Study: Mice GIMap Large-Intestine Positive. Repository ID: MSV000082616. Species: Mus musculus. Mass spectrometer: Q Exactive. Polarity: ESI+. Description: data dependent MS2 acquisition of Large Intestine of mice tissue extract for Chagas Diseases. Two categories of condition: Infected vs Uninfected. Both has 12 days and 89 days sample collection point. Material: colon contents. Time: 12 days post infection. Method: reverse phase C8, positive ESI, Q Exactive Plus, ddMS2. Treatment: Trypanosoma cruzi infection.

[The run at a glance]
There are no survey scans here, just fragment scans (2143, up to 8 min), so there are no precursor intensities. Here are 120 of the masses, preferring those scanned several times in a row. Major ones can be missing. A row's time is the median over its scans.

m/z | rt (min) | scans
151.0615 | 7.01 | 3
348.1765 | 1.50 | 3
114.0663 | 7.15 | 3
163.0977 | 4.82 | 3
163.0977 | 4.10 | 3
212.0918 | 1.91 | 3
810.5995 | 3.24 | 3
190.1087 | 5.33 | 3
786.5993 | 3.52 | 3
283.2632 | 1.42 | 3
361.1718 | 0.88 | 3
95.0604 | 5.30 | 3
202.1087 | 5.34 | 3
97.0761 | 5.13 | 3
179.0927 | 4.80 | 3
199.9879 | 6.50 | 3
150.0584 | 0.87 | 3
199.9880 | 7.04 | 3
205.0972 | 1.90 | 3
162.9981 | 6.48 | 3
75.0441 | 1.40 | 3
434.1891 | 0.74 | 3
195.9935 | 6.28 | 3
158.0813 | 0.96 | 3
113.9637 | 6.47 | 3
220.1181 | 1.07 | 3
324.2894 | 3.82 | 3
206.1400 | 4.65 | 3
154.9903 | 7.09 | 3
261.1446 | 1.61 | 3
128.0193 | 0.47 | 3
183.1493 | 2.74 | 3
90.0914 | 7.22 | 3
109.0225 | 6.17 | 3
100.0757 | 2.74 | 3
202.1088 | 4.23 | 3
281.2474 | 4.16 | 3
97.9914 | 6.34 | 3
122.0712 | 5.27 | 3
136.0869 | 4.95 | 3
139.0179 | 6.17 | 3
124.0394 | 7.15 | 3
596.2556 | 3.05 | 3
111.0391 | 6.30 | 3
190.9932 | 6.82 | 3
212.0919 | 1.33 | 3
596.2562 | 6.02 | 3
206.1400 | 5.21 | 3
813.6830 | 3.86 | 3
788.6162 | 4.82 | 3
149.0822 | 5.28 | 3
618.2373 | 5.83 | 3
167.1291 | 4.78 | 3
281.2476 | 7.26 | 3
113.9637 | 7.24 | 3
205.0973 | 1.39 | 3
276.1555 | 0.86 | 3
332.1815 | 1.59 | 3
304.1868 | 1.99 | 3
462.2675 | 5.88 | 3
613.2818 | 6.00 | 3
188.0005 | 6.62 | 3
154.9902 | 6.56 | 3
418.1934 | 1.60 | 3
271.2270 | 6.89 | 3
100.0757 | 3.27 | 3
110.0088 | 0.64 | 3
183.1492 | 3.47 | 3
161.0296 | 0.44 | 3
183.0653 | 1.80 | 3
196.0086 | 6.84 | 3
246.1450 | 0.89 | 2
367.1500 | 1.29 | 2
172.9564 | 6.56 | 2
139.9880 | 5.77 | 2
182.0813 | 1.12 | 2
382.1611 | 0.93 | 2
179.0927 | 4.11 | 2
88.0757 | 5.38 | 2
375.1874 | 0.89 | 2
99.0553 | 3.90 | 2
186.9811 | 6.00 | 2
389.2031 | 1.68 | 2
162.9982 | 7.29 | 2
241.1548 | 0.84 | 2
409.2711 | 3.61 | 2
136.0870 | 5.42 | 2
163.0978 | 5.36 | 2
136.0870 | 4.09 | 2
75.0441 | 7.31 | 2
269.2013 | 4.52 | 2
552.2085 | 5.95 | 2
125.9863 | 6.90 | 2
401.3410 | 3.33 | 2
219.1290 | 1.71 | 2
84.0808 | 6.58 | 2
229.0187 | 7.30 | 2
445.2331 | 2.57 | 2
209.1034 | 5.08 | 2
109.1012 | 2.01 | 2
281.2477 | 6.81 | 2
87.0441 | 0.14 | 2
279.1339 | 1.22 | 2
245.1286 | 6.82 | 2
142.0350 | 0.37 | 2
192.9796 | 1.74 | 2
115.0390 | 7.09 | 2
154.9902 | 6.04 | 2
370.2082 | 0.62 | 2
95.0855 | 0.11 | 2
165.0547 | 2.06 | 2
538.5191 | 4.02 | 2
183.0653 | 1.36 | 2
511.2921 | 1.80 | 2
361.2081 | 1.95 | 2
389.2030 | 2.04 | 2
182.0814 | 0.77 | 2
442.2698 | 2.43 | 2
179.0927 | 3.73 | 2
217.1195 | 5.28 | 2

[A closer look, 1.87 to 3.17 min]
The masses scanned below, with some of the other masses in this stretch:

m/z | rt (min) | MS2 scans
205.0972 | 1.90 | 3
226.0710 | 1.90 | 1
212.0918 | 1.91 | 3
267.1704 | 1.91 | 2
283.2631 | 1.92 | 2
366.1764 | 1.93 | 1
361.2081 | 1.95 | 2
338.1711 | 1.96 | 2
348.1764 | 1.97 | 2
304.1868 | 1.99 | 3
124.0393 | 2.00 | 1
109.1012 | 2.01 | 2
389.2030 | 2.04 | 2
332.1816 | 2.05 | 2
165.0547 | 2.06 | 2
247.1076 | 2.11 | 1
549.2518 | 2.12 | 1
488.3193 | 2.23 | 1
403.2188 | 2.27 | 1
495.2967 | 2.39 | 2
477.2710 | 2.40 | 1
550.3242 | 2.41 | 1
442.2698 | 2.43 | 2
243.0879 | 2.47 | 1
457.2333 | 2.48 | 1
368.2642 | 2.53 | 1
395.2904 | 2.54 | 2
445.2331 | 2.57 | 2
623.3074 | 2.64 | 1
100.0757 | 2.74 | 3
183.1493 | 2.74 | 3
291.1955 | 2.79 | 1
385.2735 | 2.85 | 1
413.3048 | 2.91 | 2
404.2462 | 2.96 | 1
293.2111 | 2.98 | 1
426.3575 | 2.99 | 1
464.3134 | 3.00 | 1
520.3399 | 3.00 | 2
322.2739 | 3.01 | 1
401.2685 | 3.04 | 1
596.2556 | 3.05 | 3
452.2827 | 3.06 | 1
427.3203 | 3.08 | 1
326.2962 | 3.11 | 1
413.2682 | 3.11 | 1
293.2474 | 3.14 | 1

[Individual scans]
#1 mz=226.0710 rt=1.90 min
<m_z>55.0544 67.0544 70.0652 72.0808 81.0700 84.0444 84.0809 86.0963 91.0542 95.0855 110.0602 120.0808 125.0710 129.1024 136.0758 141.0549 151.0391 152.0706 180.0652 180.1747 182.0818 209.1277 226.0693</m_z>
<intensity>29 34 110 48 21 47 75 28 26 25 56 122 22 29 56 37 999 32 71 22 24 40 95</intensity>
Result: Peaks explained: 151.0391 C8H7O3+, 120.0808 C8H10N+. Ion C10H12NO5+, likely [M+H]+ of C10H11NO5; structure open.
Chance of each structure for C10H11NO5 [M+H]+: 3-Methoxy-4-hydroxyhippuric acid, COc1cc(C(=O)NCC(=O)O)ccc1O, p=0.33; none of these, p=0.67

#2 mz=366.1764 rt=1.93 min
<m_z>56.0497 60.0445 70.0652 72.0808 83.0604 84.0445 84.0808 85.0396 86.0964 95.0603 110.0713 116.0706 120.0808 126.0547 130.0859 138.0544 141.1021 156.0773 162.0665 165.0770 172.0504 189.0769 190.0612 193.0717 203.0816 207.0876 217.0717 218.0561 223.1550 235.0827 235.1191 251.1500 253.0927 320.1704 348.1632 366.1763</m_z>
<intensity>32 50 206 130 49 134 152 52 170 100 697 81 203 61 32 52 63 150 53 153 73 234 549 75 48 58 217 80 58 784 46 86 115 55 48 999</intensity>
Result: Small ions: 120.0808 C8H10N+, 110.0713 C5H8N3+, 86.0964 C5H12N+, 84.0808 C5H10N+, 70.0652 C4H8N+. Possible markers: 120.0808 (phenylalanine immonium), 110.0713 (histidine immonium), 86.0964 (leucine or isoleucine immonium). Candidate ion formulas, none certain: C16H24N5O5+, score 0.56. Top candidate: [M+H]+ of C16H23N5O5. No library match.

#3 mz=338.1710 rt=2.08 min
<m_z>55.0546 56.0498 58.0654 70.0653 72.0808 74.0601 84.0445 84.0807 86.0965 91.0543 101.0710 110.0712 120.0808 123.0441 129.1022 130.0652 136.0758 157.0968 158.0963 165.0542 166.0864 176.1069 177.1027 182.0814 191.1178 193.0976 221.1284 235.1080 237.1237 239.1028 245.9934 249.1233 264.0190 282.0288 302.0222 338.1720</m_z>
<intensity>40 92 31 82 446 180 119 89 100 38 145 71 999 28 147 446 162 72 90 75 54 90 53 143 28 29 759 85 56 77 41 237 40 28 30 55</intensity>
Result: Ion C16H24N3O5+, likely [M+H]+ of C16H23N3O5; structure open.

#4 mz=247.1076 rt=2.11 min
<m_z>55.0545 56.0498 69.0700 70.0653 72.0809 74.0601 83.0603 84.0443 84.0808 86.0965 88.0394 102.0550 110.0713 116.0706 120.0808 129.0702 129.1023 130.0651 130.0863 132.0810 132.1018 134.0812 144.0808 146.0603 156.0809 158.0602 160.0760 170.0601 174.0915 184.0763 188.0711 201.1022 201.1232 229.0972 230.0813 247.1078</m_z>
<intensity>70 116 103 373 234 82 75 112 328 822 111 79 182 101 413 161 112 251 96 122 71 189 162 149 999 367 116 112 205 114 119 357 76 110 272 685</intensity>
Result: The ion is C13H15N2O3+.

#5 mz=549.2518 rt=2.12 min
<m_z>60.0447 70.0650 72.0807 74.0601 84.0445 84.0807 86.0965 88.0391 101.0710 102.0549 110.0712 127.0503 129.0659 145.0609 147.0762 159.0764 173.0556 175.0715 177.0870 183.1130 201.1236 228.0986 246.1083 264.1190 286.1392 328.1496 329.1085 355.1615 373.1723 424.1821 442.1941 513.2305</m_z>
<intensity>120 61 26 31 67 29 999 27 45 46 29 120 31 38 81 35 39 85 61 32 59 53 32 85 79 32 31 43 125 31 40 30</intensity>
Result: Ion C21H37N6O11+, likely [M+H]+ of C21H36N6O11; structure open. Class: Polypeptides.

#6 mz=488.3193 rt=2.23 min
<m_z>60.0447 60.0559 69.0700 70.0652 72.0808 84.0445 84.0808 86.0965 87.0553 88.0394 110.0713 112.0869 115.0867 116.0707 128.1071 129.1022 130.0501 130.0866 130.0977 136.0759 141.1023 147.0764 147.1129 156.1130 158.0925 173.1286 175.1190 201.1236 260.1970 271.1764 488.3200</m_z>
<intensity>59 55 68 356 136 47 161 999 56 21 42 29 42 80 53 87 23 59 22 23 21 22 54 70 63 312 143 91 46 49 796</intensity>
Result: Small ions: 173.1286 C8H17N2O2+, 86.0965 C5H12N+, 84.0808 C5H10N+, 72.0808 C4H10N+, 70.0652 C4H8N+. Possible markers: 86.0965 (leucine or isoleucine immonium), 84.0808 (lysine or pipecolate immonium), 70.0652 (proline immonium). No confident formula. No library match.

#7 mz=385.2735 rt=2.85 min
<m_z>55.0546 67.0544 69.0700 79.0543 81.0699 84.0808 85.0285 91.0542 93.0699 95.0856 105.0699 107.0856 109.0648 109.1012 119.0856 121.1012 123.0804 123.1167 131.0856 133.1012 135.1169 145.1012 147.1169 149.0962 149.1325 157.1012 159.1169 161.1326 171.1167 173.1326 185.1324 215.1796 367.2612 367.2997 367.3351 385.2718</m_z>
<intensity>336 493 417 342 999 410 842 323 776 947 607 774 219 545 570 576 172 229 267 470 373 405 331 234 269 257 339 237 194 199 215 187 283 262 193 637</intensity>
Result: Small ions: 107.0856 C8H11+, 95.0856 C7H11+, 93.0699 C7H9+, 85.0285 C4H5O2+, 81.0699 C6H9+. No confident formula. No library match.

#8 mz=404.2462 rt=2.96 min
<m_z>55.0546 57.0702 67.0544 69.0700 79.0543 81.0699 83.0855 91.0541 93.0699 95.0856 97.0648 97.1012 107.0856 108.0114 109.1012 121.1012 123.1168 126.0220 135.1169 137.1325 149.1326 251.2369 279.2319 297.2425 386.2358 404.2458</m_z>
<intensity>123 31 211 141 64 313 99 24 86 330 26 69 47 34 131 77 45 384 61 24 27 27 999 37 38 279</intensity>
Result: Assigned product ions: 279.2319 C18H31O2+, 126.0220 C2H8NO3S+. Tentatively the lipid FA 18:2;O amide of taurine (C20H37NO5S, [M+H]+).

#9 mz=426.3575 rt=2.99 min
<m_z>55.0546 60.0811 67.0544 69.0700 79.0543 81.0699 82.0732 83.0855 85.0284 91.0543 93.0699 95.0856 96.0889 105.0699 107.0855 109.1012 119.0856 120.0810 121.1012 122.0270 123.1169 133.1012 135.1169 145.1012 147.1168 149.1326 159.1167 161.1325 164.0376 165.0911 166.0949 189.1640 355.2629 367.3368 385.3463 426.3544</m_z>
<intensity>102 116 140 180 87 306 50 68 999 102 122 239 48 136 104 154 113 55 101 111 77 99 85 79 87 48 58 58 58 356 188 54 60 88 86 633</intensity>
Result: Small ions: 109.1012 C8H13+, 95.0856 C7H11+, 85.0284 C4H5O2+, 81.0699 C6H9+, 69.0700 C5H9+. Possible markers: 85.0284 (the acylcarnitine marker). Candidate ion formulas, none certain: C25H48NO4+, score 0.71. Top candidate: [M+H]+ of C25H47NO4. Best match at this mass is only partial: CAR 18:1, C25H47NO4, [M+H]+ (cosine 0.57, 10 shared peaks).

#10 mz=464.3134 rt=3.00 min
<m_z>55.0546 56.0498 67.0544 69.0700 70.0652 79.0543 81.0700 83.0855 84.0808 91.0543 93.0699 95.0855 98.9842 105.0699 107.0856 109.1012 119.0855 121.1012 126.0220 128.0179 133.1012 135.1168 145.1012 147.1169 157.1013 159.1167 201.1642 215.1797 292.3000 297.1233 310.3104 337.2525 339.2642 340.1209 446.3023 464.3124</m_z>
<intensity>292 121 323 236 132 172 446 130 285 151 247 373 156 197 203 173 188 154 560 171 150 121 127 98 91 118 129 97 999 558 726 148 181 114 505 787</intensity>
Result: Precursor loses H2O to 446.3023. Fragments: 310.3104 C20H40NO+, 292.3000 C20H38N+. Probably LPE O-18:2, C23H46NO6P, as [M+H]+.

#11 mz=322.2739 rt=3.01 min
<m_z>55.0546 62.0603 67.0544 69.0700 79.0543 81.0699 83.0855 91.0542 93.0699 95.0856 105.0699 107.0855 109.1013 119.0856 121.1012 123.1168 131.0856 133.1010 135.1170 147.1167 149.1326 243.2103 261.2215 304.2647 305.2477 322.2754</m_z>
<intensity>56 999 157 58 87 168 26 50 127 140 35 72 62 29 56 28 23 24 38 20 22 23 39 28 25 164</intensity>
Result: Tentatively the lipid NAE 18:3 (C20H35NO2, [M+H]+).

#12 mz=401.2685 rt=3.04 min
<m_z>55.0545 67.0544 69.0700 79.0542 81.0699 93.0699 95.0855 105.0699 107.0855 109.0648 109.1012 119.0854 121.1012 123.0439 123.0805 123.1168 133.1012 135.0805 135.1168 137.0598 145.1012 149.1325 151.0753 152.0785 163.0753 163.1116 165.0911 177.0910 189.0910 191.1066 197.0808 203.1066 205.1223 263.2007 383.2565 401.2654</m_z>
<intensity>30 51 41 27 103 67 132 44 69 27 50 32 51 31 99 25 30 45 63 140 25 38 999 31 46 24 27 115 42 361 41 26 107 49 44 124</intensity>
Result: Fragment formulas: 191.1066 C12H15O2+, 151.0753 C9H11O2+. [M+H]+ of C25H36O4; best candidate, uncertain: 11'-carboxy-gamma-tocotrienol, CC(=CCCC1(C)CCc2cc(O)c(C)c(C)c2O1)CCC=C(C)CCC(=O)O. Class: Prenol lipids.
Chance of each structure for C25H36O4 [M+H]+: 11'-carboxy-gamma-tocotrienol, CC(=CCCC1(C)CCc2cc(O)c(C)c(C)c2O1)CCC=C(C)CCC(=O)O, p=0.56; none of these, p=0.44

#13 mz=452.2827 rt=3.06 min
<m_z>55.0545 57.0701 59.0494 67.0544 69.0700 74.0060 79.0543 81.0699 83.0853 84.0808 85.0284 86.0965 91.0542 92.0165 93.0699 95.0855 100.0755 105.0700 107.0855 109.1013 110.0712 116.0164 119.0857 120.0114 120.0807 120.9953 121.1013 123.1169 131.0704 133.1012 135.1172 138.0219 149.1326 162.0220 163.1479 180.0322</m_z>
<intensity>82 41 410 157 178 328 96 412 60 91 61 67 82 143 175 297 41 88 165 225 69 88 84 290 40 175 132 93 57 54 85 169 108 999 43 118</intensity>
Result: [M+H]+ of C25H41NO4S; best candidate, uncertain: CC(=O)NC(CS(=O)CC=C(C)CCC=C(C)CCC=C(C)CCC=C(C)C)C(=O)O.
Chance of each structure for C25H41NO4S [M+H]+: CC(=O)NC(CS(=O)CC=C(C)CCC=C(C)CCC=C(C)CCC=C(C)C)C(=O)O, p=0.51; none of these, p=0.49

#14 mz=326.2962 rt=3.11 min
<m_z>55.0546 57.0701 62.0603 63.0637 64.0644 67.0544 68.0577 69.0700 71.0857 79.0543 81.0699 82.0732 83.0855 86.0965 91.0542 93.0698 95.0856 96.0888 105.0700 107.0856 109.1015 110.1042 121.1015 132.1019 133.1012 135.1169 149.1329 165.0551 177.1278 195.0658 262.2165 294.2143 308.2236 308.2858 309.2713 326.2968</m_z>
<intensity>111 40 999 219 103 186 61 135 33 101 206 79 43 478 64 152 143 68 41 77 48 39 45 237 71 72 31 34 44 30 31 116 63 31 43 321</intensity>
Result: Tentatively the lipid NAE 18:2 (C20H37NO2, [M+H]+). What was isolated is the M+2 isotope of that ion.

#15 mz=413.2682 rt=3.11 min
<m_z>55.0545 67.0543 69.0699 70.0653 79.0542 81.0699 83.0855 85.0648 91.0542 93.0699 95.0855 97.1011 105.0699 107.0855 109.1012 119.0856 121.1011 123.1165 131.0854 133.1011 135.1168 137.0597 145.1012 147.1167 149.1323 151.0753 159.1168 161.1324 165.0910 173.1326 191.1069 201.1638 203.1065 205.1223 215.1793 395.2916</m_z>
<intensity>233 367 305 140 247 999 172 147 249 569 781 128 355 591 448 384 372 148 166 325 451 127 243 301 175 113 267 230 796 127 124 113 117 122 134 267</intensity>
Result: Small ions: 135.1168 C10H15+, 107.0855 C8H11+, 95.0855 C7H11+, 93.0699 C7H9+, 81.0699 C6H9+. No confident formula. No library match.

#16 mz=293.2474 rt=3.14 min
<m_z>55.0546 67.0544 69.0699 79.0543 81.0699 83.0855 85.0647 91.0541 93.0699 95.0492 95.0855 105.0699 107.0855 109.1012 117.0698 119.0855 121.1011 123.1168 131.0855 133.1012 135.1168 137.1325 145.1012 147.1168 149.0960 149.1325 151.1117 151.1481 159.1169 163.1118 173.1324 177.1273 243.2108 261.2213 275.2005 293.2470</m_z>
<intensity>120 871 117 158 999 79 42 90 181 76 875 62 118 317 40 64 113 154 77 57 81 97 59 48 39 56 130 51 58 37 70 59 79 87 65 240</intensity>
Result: Assigned ions: 95.0855 C7H11+, 81.0699 C6H9+, 67.0544 C5H7+. Tentatively the lipid FA 18:3 methyl ester (C19H32O2, [M+H]+).

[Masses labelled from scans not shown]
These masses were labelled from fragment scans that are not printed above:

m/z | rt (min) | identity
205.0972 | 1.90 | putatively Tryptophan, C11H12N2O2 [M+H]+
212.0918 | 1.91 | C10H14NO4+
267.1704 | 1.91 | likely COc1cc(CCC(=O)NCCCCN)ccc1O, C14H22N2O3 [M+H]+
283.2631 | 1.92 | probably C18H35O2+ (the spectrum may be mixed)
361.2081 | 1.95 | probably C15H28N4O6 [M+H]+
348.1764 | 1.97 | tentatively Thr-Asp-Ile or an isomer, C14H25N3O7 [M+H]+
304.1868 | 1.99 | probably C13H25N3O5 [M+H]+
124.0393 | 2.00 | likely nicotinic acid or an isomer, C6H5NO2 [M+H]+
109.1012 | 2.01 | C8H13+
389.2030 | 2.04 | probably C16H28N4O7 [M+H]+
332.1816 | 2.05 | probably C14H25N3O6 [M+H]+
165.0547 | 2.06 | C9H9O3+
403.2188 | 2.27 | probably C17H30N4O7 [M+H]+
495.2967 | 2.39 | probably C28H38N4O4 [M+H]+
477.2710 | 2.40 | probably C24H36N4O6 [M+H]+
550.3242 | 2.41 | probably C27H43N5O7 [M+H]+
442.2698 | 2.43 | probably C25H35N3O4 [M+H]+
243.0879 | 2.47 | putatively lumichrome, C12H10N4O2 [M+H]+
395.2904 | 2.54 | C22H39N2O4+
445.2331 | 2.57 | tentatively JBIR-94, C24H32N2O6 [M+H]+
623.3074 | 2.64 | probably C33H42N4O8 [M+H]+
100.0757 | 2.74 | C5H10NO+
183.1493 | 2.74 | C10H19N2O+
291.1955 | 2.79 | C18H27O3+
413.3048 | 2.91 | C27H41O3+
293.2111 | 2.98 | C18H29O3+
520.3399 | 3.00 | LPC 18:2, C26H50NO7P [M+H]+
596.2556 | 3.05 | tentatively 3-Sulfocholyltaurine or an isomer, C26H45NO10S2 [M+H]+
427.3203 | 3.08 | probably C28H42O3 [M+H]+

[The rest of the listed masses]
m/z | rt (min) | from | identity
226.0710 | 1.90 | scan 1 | probably C10H11NO5 [M+H]+
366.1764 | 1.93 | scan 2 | not assigned
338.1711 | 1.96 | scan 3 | probably C16H23N3O5 [M+H]+
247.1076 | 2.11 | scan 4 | C13H15N2O3+
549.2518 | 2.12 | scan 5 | probably C21H36N6O11 [M+H]+
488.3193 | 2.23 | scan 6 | not assigned
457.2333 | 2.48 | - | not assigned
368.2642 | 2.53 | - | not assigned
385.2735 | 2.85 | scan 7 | not assigned
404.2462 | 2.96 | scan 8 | tentatively FA 18:2;O amide of taurine, C20H37NO5S [M+H]+
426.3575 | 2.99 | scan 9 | not assigned
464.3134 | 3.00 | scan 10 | likely LPE O-18:2, C23H46NO6P [M+H]+
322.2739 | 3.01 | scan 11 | tentatively NAE 18:3, C20H35NO2 [M+H]+
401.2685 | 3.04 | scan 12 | tentatively 11'-carboxy-gamma-tocotrienol, C25H36O4 [M+H]+
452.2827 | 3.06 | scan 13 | tentatively CC(=O)NC(CS(=O)CC=C(C)CCC=C(C)CCC=C(C)CCC=C(C)C)C(=O)O, C25H41NO4S [M+H]+
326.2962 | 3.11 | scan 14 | perhaps an isotope peak of C20H38NO2+
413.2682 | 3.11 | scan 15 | not assigned
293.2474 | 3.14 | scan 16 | tentatively FA 18:3 methyl ester, C19H32O2 [M+H]+